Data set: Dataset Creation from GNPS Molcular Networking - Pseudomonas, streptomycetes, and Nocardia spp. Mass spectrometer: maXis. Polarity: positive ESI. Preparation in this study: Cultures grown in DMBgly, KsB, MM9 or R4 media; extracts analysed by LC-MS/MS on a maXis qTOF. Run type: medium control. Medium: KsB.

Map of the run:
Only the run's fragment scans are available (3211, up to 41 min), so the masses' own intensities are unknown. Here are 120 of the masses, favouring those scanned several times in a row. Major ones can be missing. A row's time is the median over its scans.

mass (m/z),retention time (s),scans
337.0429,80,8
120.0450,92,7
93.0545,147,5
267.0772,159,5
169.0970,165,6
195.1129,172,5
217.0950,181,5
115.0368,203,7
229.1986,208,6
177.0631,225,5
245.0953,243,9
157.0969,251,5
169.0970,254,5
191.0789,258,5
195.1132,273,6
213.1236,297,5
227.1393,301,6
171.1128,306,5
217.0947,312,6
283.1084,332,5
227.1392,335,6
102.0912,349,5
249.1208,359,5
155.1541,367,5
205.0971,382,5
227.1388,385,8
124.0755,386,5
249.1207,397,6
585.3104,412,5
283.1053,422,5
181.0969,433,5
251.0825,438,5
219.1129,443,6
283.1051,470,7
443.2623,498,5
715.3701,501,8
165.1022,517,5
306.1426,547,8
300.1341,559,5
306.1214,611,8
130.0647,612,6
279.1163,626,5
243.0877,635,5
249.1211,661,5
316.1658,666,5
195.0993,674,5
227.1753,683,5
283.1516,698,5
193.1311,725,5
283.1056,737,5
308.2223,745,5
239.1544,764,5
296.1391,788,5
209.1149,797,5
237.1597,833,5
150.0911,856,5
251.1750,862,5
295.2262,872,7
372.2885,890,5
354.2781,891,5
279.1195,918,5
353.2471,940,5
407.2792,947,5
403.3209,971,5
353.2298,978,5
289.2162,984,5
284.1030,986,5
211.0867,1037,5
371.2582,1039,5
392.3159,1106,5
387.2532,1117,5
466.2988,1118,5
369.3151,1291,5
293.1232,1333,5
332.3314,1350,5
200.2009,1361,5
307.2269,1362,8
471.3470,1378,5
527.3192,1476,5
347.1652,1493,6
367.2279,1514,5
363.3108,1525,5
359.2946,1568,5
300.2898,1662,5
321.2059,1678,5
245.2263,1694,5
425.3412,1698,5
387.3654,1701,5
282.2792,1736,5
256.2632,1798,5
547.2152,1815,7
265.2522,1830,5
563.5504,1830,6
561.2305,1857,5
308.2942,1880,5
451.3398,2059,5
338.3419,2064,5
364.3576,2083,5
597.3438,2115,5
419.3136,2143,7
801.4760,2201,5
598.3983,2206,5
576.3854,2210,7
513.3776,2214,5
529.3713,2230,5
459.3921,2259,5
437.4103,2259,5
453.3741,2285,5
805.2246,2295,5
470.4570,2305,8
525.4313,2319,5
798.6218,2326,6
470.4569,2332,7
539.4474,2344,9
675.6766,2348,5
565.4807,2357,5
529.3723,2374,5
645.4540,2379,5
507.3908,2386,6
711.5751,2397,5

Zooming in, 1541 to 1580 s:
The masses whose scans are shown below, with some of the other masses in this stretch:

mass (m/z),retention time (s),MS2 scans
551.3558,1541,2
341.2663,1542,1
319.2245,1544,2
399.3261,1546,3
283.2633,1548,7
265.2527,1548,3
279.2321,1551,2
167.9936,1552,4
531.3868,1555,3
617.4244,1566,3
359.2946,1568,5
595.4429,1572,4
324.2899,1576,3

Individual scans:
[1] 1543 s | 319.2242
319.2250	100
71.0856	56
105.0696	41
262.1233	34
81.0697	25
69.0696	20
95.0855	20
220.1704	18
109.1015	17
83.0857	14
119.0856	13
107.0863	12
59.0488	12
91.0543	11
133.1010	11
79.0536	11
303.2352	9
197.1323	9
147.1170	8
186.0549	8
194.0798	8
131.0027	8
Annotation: Small ions: 119.0856 C9H11+, 109.1015 C8H13+, 107.0863 C8H11+, 105.0696 C8H9+, 95.0855 C7H11+, 91.0543 C7H7+, 83.0857 C6H11+, 81.0697 C6H9+, 79.0536 C6H7+, 71.0856 C5H11+, 69.0696 C5H9+, 59.0488 C3H7O+.

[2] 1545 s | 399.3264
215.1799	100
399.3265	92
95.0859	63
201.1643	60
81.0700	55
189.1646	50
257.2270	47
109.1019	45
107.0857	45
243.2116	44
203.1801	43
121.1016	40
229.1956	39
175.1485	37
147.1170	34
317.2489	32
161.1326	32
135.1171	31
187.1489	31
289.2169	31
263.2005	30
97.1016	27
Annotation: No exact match. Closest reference: ChenoDeoxyCholic acid, CC(CCC(=O)O)C1CCC2C3C(O)CC4CC(O)CCC4(C)C3CCC12C ([M+H-2H2O]+ 357.2788), shifted by +42.0470 (+C3H6). That gives C27H43O2+. The link is tentative.
Peak assignments: 81.0700 C6H9+ | 95.0859 C7H11+ | 97.1016 C7H13+ | 107.0857 C8H11+ | 109.1019 C8H13+ | 121.1016 C9H13+ | 135.1171 C10H15+ | 147.1170 C11H15+ | 161.1326 C12H17+ | 175.1485 C13H19+ | 187.1489 C14H19+ | 189.1646 C14H21+ | 201.1643 C15H21+ | 203.1801 C15H23+ | 215.1799 C16H23+ | 229.1956 C17H25+ | 243.2116 C18H27+ | 257.2270 C19H29+ | 263.2005 C17H27O2+ | 289.2169 C19H29O2+ | 317.2489 C21H33O2+ (C6H10 lost) | 399.3265 C27H43O2+ precursor

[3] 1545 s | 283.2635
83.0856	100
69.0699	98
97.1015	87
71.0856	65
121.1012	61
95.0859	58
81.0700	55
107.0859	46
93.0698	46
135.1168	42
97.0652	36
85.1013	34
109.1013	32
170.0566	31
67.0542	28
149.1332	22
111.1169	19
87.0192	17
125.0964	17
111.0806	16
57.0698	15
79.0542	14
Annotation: Ion formula C18H35O2+; adduct and structure open. Likely class: Fatty Acyls.
Peak assignments: 57.0698 C4H9+ | 67.0542 C5H7+ | 69.0699 C5H9+ | 71.0856 C5H11+ | 79.0542 C6H7+ | 81.0700 C6H9+ | 83.0856 C6H11+ | 85.1013 C6H13+ | 93.0698 C7H9+ | 95.0859 C7H11+ | 97.0652 C6H9O+ | 97.1015 C7H13+ | 107.0859 C8H11+ | 109.1013 C8H13+ | 111.0806 C7H11O+ | 111.1169 C8H15+ | 121.1012 C9H13+ | 125.0964 C8H13O+ | 135.1168 C10H15+ | 149.1332 C11H17+

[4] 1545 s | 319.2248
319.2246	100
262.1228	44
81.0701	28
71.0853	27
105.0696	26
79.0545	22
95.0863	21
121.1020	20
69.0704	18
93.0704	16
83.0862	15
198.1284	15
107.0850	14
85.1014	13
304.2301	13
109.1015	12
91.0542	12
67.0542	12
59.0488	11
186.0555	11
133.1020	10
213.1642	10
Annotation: Small ions: 121.1020 C9H13+, 109.1015 C8H13+, 107.0850 C8H11+, 105.0696 C8H9+, 95.0863 C7H11+, 93.0704 C7H9+, 91.0542 C7H7+, 85.1014 C6H13+, 83.0862 C6H11+, 81.0701 C6H9+, 79.0545 C6H7+, 71.0853 C5H11+, 69.0704 C5H9+, 67.0542 C5H7+, 59.0488 C3H7O+.

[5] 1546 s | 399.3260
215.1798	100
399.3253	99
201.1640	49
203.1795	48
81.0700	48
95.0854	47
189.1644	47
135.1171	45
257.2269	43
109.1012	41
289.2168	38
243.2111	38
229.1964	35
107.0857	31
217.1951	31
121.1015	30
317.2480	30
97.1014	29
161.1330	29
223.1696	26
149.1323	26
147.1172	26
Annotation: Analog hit: ChenoDeoxyCholic acid | CC(CCC(=O)O)C1CCC2C3C(O)CC4CC(O)CCC4(C)C3CCC12C | [M+H-2H2O]+ | delta +42.0470 | +C3H6. Ion formula C27H43O2+. The scaffold is a hypothesis.
Peak assignments: 81.0700 C6H9+ | 95.0854 C7H11+ | 97.1014 C7H13+ | 107.0857 C8H11+ | 109.1012 C8H13+ | 121.1015 C9H13+ | 135.1171 C10H15+ | 147.1172 C11H15+ | 149.1323 C11H17+ | 161.1330 C12H17+ | 189.1644 C14H21+ | 201.1640 C15H21+ | 203.1795 C15H23+ | 215.1798 C16H23+ | 217.1951 C16H25+ | 223.1696 C14H23O2+ | 229.1964 C17H25+ | 243.2111 C18H27+ | 257.2269 C19H29+ | 289.2168 C19H29O2+ | 317.2480 C21H33O2+ (C6H10 lost) | 399.3253 C27H43O2+ precursor

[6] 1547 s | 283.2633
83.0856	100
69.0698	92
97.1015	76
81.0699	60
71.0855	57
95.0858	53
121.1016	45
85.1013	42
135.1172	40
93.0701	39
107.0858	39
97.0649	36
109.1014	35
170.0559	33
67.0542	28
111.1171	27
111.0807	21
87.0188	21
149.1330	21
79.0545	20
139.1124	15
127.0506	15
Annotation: Ion formula C18H35O2+; adduct and structure open. Likely class: Fatty Acyls.
Peak assignments: 67.0542 C5H7+ | 69.0698 C5H9+ | 71.0855 C5H11+ | 79.0545 C6H7+ | 81.0699 C6H9+ | 83.0856 C6H11+ | 85.1013 C6H13+ | 93.0701 C7H9+ | 95.0858 C7H11+ | 97.0649 C6H9O+ | 97.1015 C7H13+ | 107.0858 C8H11+ | 109.1014 C8H13+ | 111.0807 C7H11O+ | 111.1171 C8H15+ | 121.1016 C9H13+ | 135.1172 C10H15+ | 139.1124 C9H15O+ | 149.1330 C11H17+

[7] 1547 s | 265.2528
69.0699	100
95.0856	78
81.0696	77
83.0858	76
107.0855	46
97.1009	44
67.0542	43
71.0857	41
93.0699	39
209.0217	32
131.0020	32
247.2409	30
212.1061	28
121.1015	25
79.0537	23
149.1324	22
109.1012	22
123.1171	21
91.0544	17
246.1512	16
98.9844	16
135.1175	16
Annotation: Ion formula C18H33O+; adduct and structure open. Likely class: Fatty Acyls.
Peak assignments: 67.0542 C5H7+ | 69.0699 C5H9+ | 71.0857 C5H11+ | 79.0537 C6H7+ | 81.0696 C6H9+ | 83.0858 C6H11+ | 91.0544 C7H7+ | 93.0699 C7H9+ | 95.0856 C7H11+ | 97.1009 C7H13+ | 107.0855 C8H11+ | 109.1012 C8H13+ | 121.1015 C9H13+ | 123.1171 C9H15+ | 135.1175 C10H15+ | 149.1324 C11H17+

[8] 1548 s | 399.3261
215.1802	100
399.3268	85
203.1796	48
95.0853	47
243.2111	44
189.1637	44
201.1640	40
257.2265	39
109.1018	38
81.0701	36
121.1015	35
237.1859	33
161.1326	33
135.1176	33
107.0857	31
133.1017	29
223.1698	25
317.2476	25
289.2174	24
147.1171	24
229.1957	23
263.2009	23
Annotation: Ion C27H43O2+, likely [M+H-2H2O]+ of C27H46O4; structure open. Likely class: Steroids and steroid derivatives.
Chance of each structure: 3beta,7beta-Dihydroxy-5beta-cholestan-26-oic acid, CC(CCCC(C)C1CCC2C3C(O)CC4CC(O)CCC4(C)C3CCC12C)C(=O)O as [M+H-2H2O]+: 0.21 | 3-hydroxy-5-cholestenoic acid, CC(CCCC(C)C1CCC2C3CC=C4CC(O)CCC4(C)C3CCC12C)C(=O)O as [M+H-H2O]+: 0.20 | not listed: 0.59
Peak assignments: 81.0701 C6H9+ | 95.0853 C7H11+ | 107.0857 C8H11+ | 109.1018 C8H13+ | 121.1015 C9H13+ | 133.1017 C10H13+ | 135.1176 C10H15+ | 147.1171 C11H15+ | 161.1326 C12H17+ | 189.1637 C14H21+ | 201.1640 C15H21+ | 203.1796 C15H23+ | 215.1802 C16H23+ | 223.1698 C14H23O2+ | 229.1957 C17H25+ | 237.1859 C15H25O2+ | 243.2111 C18H27+ | 257.2265 C19H29+ | 263.2009 C17H27O2+ | 289.2174 C19H29O2+ | 317.2476 C21H33O2+ (C6H10 lost) | 399.3268 C27H43O2+ precursor

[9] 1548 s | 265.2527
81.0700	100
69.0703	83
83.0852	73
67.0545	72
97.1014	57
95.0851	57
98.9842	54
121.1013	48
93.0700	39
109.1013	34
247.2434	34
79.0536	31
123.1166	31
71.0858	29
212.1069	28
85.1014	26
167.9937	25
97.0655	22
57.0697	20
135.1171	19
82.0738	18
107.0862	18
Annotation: Ion formula C18H33O+; adduct and structure open. Likely class: Fatty Acyls.
Peak assignments: 57.0697 C4H9+ | 67.0545 C5H7+ | 69.0703 C5H9+ | 71.0858 C5H11+ | 79.0536 C6H7+ | 81.0700 C6H9+ | 83.0852 C6H11+ | 85.1014 C6H13+ | 93.0700 C7H9+ | 95.0851 C7H11+ | 97.0655 C6H9O+ | 97.1014 C7H13+ | 107.0862 C8H11+ | 109.1013 C8H13+ | 121.1013 C9H13+ | 123.1166 C9H15+ | 135.1171 C10H15+ | 247.2434 C18H31+ (H2O lost)

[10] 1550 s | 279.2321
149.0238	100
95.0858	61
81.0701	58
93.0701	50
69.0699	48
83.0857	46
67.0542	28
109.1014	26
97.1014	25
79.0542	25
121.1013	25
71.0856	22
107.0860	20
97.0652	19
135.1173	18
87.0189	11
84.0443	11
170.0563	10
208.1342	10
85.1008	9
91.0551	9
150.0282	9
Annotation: Ion formula C18H31O2+; adduct and structure open. Likely class: Fatty Acyls.
Peak assignments: 67.0542 C5H7+ | 69.0699 C5H9+ | 71.0856 C5H11+ | 79.0542 C6H7+ | 81.0701 C6H9+ | 83.0857 C6H11+ | 85.1008 C6H13+ | 91.0551 C7H7+ | 93.0701 C7H9+ | 95.0858 C7H11+ | 97.0652 C6H9O+ | 97.1014 C7H13+ | 107.0860 C8H11+ | 109.1014 C8H13+ | 121.1013 C9H13+ | 135.1173 C10H15+

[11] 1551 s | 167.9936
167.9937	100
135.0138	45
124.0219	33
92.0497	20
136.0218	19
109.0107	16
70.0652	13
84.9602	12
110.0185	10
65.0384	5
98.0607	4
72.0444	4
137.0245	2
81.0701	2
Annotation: [M+H]+ of C7H5NS2. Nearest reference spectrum 2-Mercaptobenzothiazole, S=c1[nH]c2ccccc2s1; the fit is partial, so an isomer is as likely. (Benzothiazoles).
Peak assignments: 65.0384 C5H5+ | 92.0497 C6H6N+ (CS2 lost) | 109.0107 C6H5S+ (CHNS lost) | 110.0185 C6H6S+• | 124.0219 C6H6NS+ (CS lost) | 135.0138 C7H5NS+• | 136.0218 C7H6NS+ (S lost) | 167.9937 C7H6NS2+ precursor

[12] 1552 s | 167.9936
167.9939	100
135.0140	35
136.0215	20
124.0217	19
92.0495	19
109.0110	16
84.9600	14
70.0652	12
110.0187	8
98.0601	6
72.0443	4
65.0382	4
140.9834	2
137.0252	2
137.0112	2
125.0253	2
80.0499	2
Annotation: C7H5NS2, [M+H]+: 2-Mercaptobenzothiazole or an isomer (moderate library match). S=c1[nH]c2ccccc2s1. Class: Benzothiazoles.
Peak assignments: 65.0382 C5H5+ | 92.0495 C6H6N+ (CS2 lost) | 109.0110 C6H5S+ (CHNS lost) | 110.0187 C6H6S+• | 124.0217 C6H6NS+ (CS lost) | 135.0140 C7H5NS+• | 136.0215 C7H6NS+ (S lost) | 140.9834 C6H5S2+ (HCN lost) | 167.9939 C7H6NS2+ precursor

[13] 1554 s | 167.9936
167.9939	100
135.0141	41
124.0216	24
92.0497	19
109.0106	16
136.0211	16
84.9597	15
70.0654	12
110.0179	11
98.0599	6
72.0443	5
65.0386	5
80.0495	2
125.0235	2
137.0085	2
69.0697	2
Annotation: Level 3: C7H5NS2 | [M+H]+ | 2-Mercaptobenzothiazole or isomer | s1c(=S)[nH]c2ccccc12. Compound class: Organoheterocyclic compounds / Benzothiazoles.
Peak assignments: 65.0386 C5H5+ | 92.0497 C6H6N+ (CS2 lost) | 109.0106 C6H5S+ (CHNS lost) | 110.0179 C6H6S+• | 124.0216 C6H6NS+ (CS lost) | 135.0141 C7H5NS+• | 136.0211 C7H6NS+ (S lost) | 167.9939 C7H6NS2+ precursor

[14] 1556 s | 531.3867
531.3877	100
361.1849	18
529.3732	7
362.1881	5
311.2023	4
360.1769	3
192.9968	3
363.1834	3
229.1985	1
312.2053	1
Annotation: Tentative formulas, best first: C33H55O3S+ 0.19.

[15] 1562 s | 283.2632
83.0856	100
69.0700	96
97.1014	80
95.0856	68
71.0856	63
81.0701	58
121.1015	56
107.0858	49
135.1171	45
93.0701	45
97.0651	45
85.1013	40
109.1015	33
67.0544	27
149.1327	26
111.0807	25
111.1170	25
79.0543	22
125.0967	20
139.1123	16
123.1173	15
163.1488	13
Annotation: Ion formula C18H35O2+; adduct and structure open. Likely class: Fatty Acyls.
Peak assignments: 67.0544 C5H7+ | 69.0700 C5H9+ | 71.0856 C5H11+ | 79.0543 C6H7+ | 81.0701 C6H9+ | 83.0856 C6H11+ | 85.1013 C6H13+ | 93.0701 C7H9+ | 95.0856 C7H11+ | 97.0651 C6H9O+ | 97.1014 C7H13+ | 107.0858 C8H11+ | 109.1015 C8H13+ | 111.0807 C7H11O+ | 111.1170 C8H15+ | 121.1015 C9H13+ | 123.1173 C9H15+ | 125.0967 C8H13O+ | 135.1171 C10H15+ | 139.1123 C9H15O+ | 149.1327 C11H17+

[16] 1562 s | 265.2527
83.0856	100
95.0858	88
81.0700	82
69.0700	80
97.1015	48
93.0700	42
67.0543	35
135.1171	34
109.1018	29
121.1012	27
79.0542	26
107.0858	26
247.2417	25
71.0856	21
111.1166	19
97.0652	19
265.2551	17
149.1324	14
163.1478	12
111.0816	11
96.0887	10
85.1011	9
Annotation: C18H34O2, seen as [M+H-H2O]+: FA 18:1. Class: fatty acid.
Peak assignments: 67.0543 C5H7+ | 69.0700 C5H9+ | 71.0856 C5H11+ | 79.0542 C6H7+ | 81.0700 C6H9+ | 83.0856 C6H11+ | 85.1011 C6H13+ | 93.0700 C7H9+ | 95.0858 C7H11+ | 97.0652 C6H9O+ | 97.1015 C7H13+ | 107.0858 C8H11+ | 109.1018 C8H13+ | 111.0816 C7H11O+ | 111.1166 C8H15+ | 121.1012 C9H13+ | 135.1171 C10H15+ | 149.1324 C11H17+ | 163.1478 C12H19+ | 247.2417 C18H31+ (H2O lost) | 265.2551 C18H33O+ precursor

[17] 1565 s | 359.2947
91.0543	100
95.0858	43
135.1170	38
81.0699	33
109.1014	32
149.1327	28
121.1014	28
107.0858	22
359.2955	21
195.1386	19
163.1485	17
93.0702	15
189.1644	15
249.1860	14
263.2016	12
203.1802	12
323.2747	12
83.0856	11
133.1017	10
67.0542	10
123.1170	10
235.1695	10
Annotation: Ion formula C24H39O2+; adduct and structure open. Likely class: Steroids and steroid derivatives.
Peak assignments: 67.0542 C5H7+ | 81.0699 C6H9+ | 83.0856 C6H11+ | 91.0543 C7H7+ | 93.0702 C7H9+ | 95.0858 C7H11+ | 107.0858 C8H11+ | 109.1014 C8H13+ | 121.1014 C9H13+ | 123.1170 C9H15+ | 133.1017 C10H13+ | 135.1170 C10H15+ | 149.1327 C11H17+ | 163.1485 C12H19+ | 189.1644 C14H21+ | 195.1386 C12H19O2+ | 203.1802 C15H23+ | 235.1695 C15H23O2+ | 249.1860 C16H25O2+ | 263.2016 C17H27O2+ (C7H12 lost) | 323.2747 C24H35+ (2 H2O lost) | 359.2955 C24H39O2+ precursor

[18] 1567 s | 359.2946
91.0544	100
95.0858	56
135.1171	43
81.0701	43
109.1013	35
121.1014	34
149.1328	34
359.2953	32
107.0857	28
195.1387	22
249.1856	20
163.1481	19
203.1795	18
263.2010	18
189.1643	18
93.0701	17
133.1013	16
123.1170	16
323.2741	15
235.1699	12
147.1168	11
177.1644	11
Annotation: Ion formula C24H39O2+; adduct and structure open. Likely class: Steroids and steroid derivatives.
Peak assignments: 81.0701 C6H9+ | 91.0544 C7H7+ | 93.0701 C7H9+ | 95.0858 C7H11+ | 107.0857 C8H11+ | 109.1013 C8H13+ | 121.1014 C9H13+ | 123.1170 C9H15+ | 133.1013 C10H13+ | 135.1171 C10H15+ | 147.1168 C11H15+ | 149.1328 C11H17+ | 163.1481 C12H19+ | 177.1644 C13H21+ | 189.1643 C14H21+ | 195.1387 C12H19O2+ | 203.1795 C15H23+ | 235.1699 C15H23O2+ | 249.1856 C16H25O2+ | 263.2010 C17H27O2+ (C7H12 lost) | 323.2741 C24H35+ (2 H2O lost) | 359.2953 C24H39O2+ precursor

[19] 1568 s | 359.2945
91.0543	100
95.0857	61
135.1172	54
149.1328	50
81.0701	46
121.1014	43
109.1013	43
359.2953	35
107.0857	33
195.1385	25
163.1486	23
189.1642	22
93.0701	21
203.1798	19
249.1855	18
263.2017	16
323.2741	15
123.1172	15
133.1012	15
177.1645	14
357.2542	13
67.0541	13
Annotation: [M+H-H2O]+ of C24H40O3; best candidate, uncertain: Lithocholic acid, CC(CCC(=O)O)C1CCC2C3CCC4CC(O)CCC4(C)C3CCC12C. Likely class: Steroids and steroid derivatives.
Chance of each structure for C24H40O3 [M+H-H2O]+: Lithocholic acid, CC(CCC(=O)O)C1CCC2C3CCC4CC(O)CCC4(C)C3CCC12C: 0.59 | CC(CCC(=O)O)C1CCC2C3CCC4CCCC(O)C4(C)C3CCC12C: 0.04 | 7alpha-Hydroxy-5beta-cholan-24-oic Acid, CC(CCC(=O)O)C1CCC2C3C(O)CC4CCCCC4(C)C3CCC12C: 0.03 | not listed: 0.34
Peak assignments: 67.0541 C5H7+ | 81.0701 C6H9+ | 91.0543 C7H7+ | 93.0701 C7H9+ | 95.0857 C7H11+ | 107.0857 C8H11+ | 109.1013 C8H13+ | 121.1014 C9H13+ | 123.1172 C9H15+ | 133.1012 C10H13+ | 135.1172 C10H15+ | 149.1328 C11H17+ | 163.1486 C12H19+ | 177.1645 C13H21+ | 189.1642 C14H21+ | 195.1385 C12H19O2+ | 203.1798 C15H23+ | 249.1855 C16H25O2+ | 263.2017 C17H27O2+ (C7H12 lost) | 323.2741 C24H35+ (2 H2O lost) | 359.2953 C24H39O2+ precursor

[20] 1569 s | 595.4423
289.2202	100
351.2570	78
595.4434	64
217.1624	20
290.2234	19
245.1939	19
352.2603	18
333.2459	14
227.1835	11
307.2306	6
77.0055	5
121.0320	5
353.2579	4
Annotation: Ion C32H67O5S2+, likely [M+H]+ of C32H66O5S2; structure open.
Chance of each structure for C32H66O5S2 [M+H]+: CCCCCCCCCCCCS(=O)CCOCCOCCOCCS(=O)CCCCCCCCCCCC (in silico): 0.21 | not listed: 0.79
Peak assignments: 77.0055 C2H5OS+ | 121.0320 C4H9O2S+ | 217.1624 C12H25OS+ | 227.1835 C14H27S+ | 245.1939 C14H29OS+ | 289.2202 C16H33O2S+ | 307.2306 C16H35O3S+ | 333.2459 C18H37O3S+ | 351.2570 C18H39O4S+ | 595.4434 C32H67O5S2+ precursor

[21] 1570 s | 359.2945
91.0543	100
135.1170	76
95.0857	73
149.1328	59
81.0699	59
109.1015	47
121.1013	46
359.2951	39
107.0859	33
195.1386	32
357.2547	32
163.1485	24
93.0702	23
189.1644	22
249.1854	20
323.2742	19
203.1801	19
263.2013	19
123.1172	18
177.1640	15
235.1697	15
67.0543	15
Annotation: Ion formula C24H39O2+; adduct and structure open. Likely class: Steroids and steroid derivatives.
Peak assignments: 67.0543 C5H7+ | 81.0699 C6H9+ | 91.0543 C7H7+ | 93.0702 C7H9+ | 95.0857 C7H11+ | 107.0859 C8H11+ | 109.1015 C8H13+ | 121.1013 C9H13+ | 123.1172 C9H15+ | 135.1170 C10H15+ | 149.1328 C11H17+ | 163.1485 C12H19+ | 177.1640 C13H21+ | 189.1644 C14H21+ | 195.1386 C12H19O2+ | 203.1801 C15H23+ | 235.1697 C15H23O2+ | 249.1854 C16H25O2+ | 263.2013 C17H27O2+ (C7H12 lost) | 323.2742 C24H35+ (2 H2O lost) | 359.2951 C24H39O2+ precursor

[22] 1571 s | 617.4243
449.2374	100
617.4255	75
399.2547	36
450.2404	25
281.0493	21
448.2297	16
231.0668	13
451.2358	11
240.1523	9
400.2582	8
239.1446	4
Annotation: Ion C32H66NaO5S2+, likely [M+Na]+ of C32H66O5S2; structure open.
Chance of each structure for C32H66O5S2 [M+Na]+: CCCCCCCCCCCCS(=O)CCOCCOCCOCCS(=O)CCCCCCCCCCCC (in silico): 0.16 | not listed: 0.84
Peak assignments: 399.2547 C20H40NaO4S+ | 449.2374 C20H42NaO5S2+ | 617.4255 C32H66NaO5S2+ precursor

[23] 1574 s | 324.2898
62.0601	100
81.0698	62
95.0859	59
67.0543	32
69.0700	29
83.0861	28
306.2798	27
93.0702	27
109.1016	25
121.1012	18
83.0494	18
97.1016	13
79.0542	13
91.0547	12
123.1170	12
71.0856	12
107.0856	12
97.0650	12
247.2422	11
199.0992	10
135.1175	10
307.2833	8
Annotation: Lipid: NAE 18:2 (C20H37NO2, [M+H]+).
Peak assignments: 62.0601 C2H8NO+ | 67.0543 C5H7+ | 69.0700 C5H9+ | 71.0856 C5H11+ | 79.0542 C6H7+ | 81.0698 C6H9+ | 83.0494 C5H7O+ | 83.0861 C6H11+ | 91.0547 C7H7+ | 93.0702 C7H9+ | 95.0859 C7H11+ | 97.0650 C6H9O+ | 97.1016 C7H13+ | 107.0856 C8H11+ | 109.1016 C8H13+ | 121.1012 C9H13+ | 123.1170 C9H15+ | 135.1175 C10H15+ | 247.2422 C18H31+ (C2H7NO2 lost) | 306.2798 C20H36NO+ (H2O lost)

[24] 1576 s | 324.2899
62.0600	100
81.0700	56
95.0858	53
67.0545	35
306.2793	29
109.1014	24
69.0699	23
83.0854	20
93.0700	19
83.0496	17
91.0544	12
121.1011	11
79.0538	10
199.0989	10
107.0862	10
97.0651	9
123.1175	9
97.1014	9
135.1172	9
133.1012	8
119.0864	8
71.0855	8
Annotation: [M+H]+ of NAE 18:2, C20H37NO2.
Peak assignments: 62.0600 C2H8NO+ | 67.0545 C5H7+ | 69.0699 C5H9+ | 71.0855 C5H11+ | 79.0538 C6H7+ | 81.0700 C6H9+ | 83.0496 C5H7O+ | 83.0854 C6H11+ | 91.0544 C7H7+ | 93.0700 C7H9+ | 95.0858 C7H11+ | 97.0651 C6H9O+ | 97.1014 C7H13+ | 107.0862 C8H11+ | 109.1014 C8H13+ | 119.0864 C9H11+ | 121.1011 C9H13+ | 123.1175 C9H15+ | 133.1012 C10H13+ | 135.1172 C10H15+ | 306.2793 C20H36NO+ (H2O lost)

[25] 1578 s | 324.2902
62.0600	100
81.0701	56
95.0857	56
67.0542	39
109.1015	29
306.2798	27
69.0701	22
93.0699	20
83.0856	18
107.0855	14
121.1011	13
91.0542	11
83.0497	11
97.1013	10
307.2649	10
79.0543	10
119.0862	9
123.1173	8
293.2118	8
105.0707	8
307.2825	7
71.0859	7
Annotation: N-acylethanolamine; NAE 18:2; C20H37NO2; [M+H]+. Double-bond position and branching are not determined.
Peak assignments: 62.0600 C2H8NO+ | 67.0542 C5H7+ | 69.0701 C5H9+ | 71.0859 C5H11+ | 79.0543 C6H7+ | 81.0701 C6H9+ | 83.0497 C5H7O+ | 83.0856 C6H11+ | 91.0542 C7H7+ | 93.0699 C7H9+ | 95.0857 C7H11+ | 97.1013 C7H13+ | 105.0707 C8H9+ | 107.0855 C8H11+ | 109.1015 C8H13+ | 119.0862 C9H11+ | 121.1011 C9H13+ | 123.1173 C9H15+ | 306.2798 C20H36NO+ (H2O lost) | 307.2649 C20H35O2+ (NH3 lost)

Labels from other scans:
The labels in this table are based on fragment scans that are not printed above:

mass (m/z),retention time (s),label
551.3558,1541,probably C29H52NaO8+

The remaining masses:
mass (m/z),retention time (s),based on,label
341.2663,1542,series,"likely a PEG-type polymer or detergent, in a series 44.026 Da apart in neutral mass"
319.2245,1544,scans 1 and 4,unlabelled
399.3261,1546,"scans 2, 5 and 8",probably C27H46O4 [M+H-2H2O]+
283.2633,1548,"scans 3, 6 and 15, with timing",probably [M+H]+ of the molecule that gives 265.2527 (putatively FA 18:1)
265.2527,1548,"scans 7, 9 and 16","putatively FA 18:1, C18H34O2 [M+H-H2O]+"
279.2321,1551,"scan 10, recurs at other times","C18H31O2+ (perhaps background, or a peak's tail)"
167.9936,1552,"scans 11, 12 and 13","tentatively 2-Mercaptobenzothiazole or an isomer, C7H5NS2 [M+H]+, usually a lab contaminant"
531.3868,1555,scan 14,unlabelled
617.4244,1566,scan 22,probably C32H66O5S2 [M+Na]+
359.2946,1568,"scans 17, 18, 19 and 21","tentatively Lithocholic acid, C24H40O3 [M+H-H2O]+"
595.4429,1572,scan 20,probably C32H66O5S2 [M+H]+
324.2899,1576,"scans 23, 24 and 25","NAE 18:2, C20H37NO2 [M+H]+"

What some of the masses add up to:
- At 1548 s, 2 masses probably come from one molecule, putatively FA 18:1 (C18H34O2): 265.2527 [M+H-H2O]+ and 283.2633 [M+H]+.